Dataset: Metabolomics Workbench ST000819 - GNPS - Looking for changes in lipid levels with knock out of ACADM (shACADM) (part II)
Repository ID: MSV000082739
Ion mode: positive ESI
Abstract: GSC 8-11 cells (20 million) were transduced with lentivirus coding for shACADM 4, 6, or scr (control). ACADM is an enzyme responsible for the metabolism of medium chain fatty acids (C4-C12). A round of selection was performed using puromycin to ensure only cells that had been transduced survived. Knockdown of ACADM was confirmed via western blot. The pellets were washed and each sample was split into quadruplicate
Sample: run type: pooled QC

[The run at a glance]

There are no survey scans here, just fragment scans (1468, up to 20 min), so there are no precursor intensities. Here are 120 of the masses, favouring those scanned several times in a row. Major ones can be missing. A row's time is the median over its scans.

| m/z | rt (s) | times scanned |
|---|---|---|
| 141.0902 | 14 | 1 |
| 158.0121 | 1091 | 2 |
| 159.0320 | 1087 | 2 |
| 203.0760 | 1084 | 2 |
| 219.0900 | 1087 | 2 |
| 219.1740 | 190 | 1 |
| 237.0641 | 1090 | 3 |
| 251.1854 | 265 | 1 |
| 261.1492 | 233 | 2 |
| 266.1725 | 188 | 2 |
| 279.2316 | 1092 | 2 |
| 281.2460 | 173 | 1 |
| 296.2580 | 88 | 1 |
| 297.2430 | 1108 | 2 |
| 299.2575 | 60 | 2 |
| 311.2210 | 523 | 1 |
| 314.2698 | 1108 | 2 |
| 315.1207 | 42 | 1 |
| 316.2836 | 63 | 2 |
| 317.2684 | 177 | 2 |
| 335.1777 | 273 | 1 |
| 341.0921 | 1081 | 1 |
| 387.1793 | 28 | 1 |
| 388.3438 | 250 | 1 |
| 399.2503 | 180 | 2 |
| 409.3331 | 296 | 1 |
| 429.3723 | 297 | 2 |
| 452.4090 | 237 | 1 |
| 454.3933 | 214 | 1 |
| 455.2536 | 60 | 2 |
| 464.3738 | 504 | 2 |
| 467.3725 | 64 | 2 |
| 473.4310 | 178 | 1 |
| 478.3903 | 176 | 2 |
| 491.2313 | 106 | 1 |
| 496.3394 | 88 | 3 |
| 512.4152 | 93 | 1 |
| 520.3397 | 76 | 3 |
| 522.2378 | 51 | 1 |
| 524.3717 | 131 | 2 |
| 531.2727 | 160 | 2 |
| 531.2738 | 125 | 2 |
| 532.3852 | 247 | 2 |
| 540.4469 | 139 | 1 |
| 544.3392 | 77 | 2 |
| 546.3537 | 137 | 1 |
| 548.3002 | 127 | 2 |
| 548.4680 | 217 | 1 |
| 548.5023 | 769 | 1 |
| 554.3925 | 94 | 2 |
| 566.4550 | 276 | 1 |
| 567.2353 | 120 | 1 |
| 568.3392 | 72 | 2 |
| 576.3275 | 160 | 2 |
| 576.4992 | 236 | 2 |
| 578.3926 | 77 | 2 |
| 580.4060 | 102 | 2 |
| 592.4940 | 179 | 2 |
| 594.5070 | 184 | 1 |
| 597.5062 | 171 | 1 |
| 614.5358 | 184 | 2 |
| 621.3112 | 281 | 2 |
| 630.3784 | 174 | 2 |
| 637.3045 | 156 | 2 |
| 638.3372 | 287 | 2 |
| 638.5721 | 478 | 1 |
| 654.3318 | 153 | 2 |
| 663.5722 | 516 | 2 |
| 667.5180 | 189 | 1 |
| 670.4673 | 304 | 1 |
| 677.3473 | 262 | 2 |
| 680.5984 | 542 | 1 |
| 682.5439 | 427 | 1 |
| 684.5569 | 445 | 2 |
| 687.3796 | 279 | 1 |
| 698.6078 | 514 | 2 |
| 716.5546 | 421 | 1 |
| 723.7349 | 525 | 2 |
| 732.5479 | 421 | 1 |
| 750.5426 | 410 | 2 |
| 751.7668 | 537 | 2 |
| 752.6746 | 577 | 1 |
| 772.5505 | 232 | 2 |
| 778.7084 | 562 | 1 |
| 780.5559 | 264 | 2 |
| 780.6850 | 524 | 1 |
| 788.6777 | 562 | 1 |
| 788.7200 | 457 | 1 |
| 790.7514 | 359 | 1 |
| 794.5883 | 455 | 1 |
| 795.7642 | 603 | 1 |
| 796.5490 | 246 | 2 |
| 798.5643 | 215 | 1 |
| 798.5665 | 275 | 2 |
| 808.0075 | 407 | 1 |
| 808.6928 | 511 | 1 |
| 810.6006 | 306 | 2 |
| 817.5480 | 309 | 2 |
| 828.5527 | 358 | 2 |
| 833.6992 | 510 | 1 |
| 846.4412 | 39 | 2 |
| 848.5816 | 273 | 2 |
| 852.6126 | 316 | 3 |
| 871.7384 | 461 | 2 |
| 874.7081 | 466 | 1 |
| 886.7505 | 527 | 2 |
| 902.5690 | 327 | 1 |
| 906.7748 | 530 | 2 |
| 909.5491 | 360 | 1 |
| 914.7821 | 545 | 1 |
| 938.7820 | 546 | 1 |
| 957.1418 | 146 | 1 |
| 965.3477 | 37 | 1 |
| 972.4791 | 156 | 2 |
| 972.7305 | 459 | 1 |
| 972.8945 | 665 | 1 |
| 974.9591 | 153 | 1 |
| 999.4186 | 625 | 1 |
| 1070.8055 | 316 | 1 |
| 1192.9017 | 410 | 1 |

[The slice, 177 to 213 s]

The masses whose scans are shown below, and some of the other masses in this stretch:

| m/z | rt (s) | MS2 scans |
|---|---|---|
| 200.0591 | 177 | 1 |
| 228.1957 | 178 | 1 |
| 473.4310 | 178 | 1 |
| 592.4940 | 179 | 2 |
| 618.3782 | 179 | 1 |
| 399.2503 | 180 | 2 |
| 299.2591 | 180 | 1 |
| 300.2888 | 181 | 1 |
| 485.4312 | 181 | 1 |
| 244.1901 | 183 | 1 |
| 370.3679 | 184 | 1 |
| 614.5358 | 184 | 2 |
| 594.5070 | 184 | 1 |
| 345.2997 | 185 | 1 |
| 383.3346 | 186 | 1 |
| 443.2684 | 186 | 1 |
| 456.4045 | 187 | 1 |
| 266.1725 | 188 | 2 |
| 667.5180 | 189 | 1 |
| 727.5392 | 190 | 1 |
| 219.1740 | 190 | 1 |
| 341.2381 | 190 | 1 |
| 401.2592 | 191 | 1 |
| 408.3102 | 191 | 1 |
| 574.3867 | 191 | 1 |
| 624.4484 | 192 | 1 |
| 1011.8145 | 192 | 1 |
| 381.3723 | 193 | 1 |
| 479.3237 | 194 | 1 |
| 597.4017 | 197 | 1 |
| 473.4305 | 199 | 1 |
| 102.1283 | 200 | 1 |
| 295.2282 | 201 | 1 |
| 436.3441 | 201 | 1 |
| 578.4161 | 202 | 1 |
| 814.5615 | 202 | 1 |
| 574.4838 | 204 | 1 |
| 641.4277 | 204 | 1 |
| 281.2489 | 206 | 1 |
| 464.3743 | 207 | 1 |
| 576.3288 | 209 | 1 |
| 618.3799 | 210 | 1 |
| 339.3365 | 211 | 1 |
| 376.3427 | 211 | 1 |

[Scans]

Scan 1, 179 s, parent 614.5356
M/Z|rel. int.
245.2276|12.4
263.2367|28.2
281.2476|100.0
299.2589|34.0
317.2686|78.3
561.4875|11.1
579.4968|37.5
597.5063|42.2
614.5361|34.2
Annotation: Likely formula C36H68O6 ([M+NH4]+, ion C36H72NO6+).
Peak formulas, by exact mass:
- 614.5361 precursor
- 579.4968 C36H67O5+
- 561.4875 C36H65O4+
- 317.2686 C18H37O4+
- 299.2589 C18H35O3+
- 281.2476 C18H33O2+
- 263.2367 C18H31O+
- 245.2276 C18H29+

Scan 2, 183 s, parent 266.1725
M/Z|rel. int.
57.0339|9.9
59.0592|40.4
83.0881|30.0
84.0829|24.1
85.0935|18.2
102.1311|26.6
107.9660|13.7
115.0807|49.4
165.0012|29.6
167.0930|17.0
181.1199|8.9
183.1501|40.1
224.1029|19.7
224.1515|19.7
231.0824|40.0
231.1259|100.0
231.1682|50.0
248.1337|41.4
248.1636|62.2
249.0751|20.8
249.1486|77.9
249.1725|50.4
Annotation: Mass differences fit H2O to 248.1636. Fragments with one fitting formula: 57.0339 C3H5O+.

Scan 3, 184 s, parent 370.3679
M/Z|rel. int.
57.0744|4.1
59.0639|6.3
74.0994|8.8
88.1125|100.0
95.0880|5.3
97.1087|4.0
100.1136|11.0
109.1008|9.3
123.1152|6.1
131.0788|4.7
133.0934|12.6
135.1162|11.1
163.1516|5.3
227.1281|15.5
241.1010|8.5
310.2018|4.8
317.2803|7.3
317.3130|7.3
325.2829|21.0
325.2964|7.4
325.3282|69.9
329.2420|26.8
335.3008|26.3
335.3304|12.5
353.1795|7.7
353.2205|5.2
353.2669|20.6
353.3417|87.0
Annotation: Composition C23H48NO2+; not identified further.

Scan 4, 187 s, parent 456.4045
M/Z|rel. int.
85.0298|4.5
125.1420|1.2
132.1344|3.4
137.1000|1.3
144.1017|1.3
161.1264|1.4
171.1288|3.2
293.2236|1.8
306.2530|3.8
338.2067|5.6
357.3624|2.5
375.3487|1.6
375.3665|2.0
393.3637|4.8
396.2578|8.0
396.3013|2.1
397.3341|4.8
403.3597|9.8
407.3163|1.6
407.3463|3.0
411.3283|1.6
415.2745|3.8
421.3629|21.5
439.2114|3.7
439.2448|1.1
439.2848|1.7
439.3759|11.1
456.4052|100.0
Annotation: Best ion formula, uncertain: C27H54NO4+.

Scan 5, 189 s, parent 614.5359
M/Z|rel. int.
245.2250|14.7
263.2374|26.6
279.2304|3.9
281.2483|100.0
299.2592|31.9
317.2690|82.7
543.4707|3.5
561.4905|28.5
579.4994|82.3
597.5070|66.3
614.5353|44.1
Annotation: Likely formula C36H68O6 ([M+NH4]+, ion C36H72NO6+).
Peak formulas, by exact mass:
- 614.5353 precursor
- 597.5070 C36H69O6+
- 579.4994 C36H67O5+
- 561.4905 C36H65O4+
- 317.2690 C18H37O4+
- 299.2592 C18H35O3+
- 281.2483 C18H33O2+
- 263.2374 C18H31O+

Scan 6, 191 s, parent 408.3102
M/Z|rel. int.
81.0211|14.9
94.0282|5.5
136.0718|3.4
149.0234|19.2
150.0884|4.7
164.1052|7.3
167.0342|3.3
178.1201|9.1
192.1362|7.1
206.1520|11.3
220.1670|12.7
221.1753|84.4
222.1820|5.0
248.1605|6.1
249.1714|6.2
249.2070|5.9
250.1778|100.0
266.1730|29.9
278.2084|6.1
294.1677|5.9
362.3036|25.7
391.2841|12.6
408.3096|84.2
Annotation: Composition C24H42NO4+; not identified further. This scan alone may not settle the call.

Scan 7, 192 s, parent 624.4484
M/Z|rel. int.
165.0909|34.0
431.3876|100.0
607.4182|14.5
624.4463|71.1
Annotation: Likely formula C35H58O8 ([M+NH4]+, ion C35H62NO8+).
Peak formulas, by exact mass:
- 624.4463 precursor
- 431.3876 C29H51O2+
- 165.0909 C10H13O2+
Structure candidates for C35H58O8 [M+NH4]+, most likely first:
- Cc1c(C)c2c(c(C)c1OC1OC(C(=O)O)C(O)C(O)C1O)CCC(C)(CCCC(C)CCCC(C)CCCC(C)C)O2 (in silico): 0.23
- none of these: 0.77

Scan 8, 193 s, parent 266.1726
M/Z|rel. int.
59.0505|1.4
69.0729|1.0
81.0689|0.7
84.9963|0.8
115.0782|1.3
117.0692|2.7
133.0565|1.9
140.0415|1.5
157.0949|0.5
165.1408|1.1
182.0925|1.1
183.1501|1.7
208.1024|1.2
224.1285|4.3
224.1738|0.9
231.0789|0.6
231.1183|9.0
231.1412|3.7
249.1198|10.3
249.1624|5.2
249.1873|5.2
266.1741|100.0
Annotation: Composition C13H25NNaO3+; not identified further. Another ion of the same compound would help confirm this.

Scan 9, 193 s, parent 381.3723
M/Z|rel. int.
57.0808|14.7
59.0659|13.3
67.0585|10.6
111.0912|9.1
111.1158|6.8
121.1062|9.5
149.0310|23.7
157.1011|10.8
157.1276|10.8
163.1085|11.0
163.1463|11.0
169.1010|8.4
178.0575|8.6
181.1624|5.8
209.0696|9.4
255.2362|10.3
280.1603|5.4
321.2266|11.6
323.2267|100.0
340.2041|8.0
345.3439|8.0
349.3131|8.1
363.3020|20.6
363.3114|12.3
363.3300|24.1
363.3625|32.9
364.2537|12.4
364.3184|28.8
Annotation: Mass differences fit H2O to 363.3625. Fragments with one fitting formula: 169.1010 C13H13+, 157.1011 C12H13+, 111.0912 C6H11N2+.

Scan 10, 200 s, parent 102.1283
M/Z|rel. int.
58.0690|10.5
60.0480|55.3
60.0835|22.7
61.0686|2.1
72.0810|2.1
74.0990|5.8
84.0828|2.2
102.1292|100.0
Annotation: Best ion formula, uncertain: C6H16N+.

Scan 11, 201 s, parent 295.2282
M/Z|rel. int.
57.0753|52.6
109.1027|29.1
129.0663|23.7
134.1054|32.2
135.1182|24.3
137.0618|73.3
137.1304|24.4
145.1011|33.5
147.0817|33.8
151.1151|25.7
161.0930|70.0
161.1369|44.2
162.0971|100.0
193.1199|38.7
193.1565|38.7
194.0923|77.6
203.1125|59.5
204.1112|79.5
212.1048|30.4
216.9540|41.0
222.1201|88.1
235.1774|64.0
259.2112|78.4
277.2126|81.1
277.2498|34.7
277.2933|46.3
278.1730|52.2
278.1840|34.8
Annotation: Fragments with one fitting formula: 135.1182 C10H15+.

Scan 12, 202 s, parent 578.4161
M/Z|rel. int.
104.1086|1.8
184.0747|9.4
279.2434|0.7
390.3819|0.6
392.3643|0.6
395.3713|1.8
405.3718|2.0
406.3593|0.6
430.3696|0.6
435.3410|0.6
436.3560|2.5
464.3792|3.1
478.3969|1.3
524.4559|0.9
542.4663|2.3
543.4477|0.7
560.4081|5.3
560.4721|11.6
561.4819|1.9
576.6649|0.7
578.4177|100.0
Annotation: LPC 22:1, C30H60NO7P, [M+H]+; lysophosphatidylcholine by its class-specific fragments.
Peak formulas, by exact mass:
- 578.4177 precursor
- 560.4081 C30H59NO6P+
- 436.3560 C23H51NO4P+
- 430.3696 C28H48NO2+
- 405.3718 C27H49O2+
- 184.0747 C5H15NO4P+

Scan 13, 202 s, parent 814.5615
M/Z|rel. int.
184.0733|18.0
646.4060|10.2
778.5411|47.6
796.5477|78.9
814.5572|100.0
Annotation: Best ion formula, uncertain: C44H81NO10P+. Likely class: Glycerophospholipids.
Peak formulas, by exact mass:
- 814.5572 precursor
- 796.5477 C44H79NO9P+
- 778.5411 C44H77NO8P+
- 646.4060 C33H61NO9P+
- 184.0733 C5H15NO4P+

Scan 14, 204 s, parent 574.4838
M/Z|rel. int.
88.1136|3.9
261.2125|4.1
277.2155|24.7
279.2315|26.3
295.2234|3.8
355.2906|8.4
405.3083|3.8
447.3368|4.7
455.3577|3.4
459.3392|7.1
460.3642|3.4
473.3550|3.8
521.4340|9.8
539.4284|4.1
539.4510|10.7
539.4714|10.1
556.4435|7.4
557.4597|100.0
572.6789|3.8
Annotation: Composition C36H64NO4+; not identified further.
Peak formulas, by exact mass:
- 557.4597 C36H61O4+
- 539.4714 C36H61NO2+•
- 521.4340 C36H57O2+
- 279.2315 C18H31O2+
- 277.2155 C18H29O2+
Structure candidates for C36H60O4 [M+NH4]+, most likely first:
- CCC=CCC=CCC=CCCCCCCCC(=O)OOC(=O)CCCCCCCC=CCC=CCCCCC: 0.07
- CCC=CCC=CCC=CCCCCCCCC(=O)OC(CCCCCCC=CCC=CCCCCC)C(=O)O: 0.05
- C=CCCCCC1C=CC(CCCCCCCC(=O)O)C(C=CCCCCCCCC(=O)O)C1CCCCC=C: 0.04
- none of these: 0.84

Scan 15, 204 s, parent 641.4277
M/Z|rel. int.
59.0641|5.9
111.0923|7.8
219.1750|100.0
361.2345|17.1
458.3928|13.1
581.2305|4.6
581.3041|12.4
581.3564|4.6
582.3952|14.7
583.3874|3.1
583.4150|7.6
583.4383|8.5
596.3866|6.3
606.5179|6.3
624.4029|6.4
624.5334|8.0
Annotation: Fragments with one fitting formula: 111.0923 C6H11N2+. Candidate ion formulas, none certain: C36H57N4O6+ 0.22.

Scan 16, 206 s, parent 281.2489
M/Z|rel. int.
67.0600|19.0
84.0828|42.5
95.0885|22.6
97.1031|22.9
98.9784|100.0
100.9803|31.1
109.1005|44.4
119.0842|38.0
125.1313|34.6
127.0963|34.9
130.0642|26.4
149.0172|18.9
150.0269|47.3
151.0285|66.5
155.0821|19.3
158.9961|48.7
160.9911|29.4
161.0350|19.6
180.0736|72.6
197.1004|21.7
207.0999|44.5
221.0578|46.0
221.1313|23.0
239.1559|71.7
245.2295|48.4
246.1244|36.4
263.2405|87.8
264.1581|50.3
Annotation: Mass differences fit 2 H2O to 245.2295.

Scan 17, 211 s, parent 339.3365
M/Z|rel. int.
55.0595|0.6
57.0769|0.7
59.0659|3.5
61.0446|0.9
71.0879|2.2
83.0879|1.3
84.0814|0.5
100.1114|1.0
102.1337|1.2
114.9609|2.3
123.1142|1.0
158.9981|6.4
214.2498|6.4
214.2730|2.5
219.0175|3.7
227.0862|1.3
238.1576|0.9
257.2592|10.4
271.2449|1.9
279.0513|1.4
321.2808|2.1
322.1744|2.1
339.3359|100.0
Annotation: [M+H]+ of C21H42N2O; a weak lead is 1-cyclohexyl-3-tetradecylurea, CCCCCCCCCCCCCCNC(=O)NC1CCCCC1 or something close to it.

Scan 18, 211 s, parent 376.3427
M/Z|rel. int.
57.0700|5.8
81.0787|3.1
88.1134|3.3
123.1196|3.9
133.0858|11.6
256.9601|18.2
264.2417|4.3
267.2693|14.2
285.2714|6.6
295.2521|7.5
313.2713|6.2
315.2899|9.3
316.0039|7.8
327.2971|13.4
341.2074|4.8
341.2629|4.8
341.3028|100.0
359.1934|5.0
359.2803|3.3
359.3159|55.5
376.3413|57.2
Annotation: Best ion formula, uncertain: C21H46NO4+. Another ion of the same compound would help confirm this.

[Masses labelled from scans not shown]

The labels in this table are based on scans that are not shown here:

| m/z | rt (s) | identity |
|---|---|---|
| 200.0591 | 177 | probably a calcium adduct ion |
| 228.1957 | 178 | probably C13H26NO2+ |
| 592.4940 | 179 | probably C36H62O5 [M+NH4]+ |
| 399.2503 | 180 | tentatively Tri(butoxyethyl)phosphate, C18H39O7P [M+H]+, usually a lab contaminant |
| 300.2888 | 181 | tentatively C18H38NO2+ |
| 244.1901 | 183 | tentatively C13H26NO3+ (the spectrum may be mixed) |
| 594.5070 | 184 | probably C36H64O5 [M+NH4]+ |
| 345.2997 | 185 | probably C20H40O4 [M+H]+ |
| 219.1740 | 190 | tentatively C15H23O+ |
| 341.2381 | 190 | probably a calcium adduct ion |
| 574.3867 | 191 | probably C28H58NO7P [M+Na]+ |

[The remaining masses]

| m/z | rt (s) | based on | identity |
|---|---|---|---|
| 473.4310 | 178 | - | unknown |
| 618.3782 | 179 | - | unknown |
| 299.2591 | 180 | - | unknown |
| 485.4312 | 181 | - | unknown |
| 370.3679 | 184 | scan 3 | probably C23H48NO2+ |
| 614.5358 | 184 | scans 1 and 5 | probably C36H68O6 [M+NH4]+ |
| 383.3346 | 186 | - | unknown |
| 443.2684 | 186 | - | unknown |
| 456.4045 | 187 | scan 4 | tentatively C27H54NO4+ |
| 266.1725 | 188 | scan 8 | probably C13H25NNaO3+ |
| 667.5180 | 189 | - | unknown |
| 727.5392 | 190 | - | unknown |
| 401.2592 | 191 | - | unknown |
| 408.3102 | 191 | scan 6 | probably C24H42NO4+ |
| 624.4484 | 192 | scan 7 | probably C35H58O8 [M+NH4]+ |
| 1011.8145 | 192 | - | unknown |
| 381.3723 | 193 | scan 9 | unknown |
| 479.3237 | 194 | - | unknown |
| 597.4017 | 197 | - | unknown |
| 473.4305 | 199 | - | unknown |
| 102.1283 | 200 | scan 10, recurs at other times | tentatively C6H16N+ (perhaps background, or a peak's tail) |
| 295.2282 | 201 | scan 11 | unknown |
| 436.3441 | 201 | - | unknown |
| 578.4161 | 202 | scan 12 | LPC 22:1, C30H60NO7P [M+H]+ |
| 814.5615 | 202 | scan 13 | tentatively C44H81NO10P+ |
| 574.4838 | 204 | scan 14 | C36H64NO4+ |
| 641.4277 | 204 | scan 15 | unknown |
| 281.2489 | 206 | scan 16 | unknown |
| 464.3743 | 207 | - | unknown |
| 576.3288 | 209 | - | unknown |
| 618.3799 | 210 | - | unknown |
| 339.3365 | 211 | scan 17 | tentatively 1-cyclohexyl-3-tetradecylurea or an isomer, C21H42N2O [M+H]+, usually a lab contaminant |
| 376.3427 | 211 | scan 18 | tentatively C21H46NO4+ |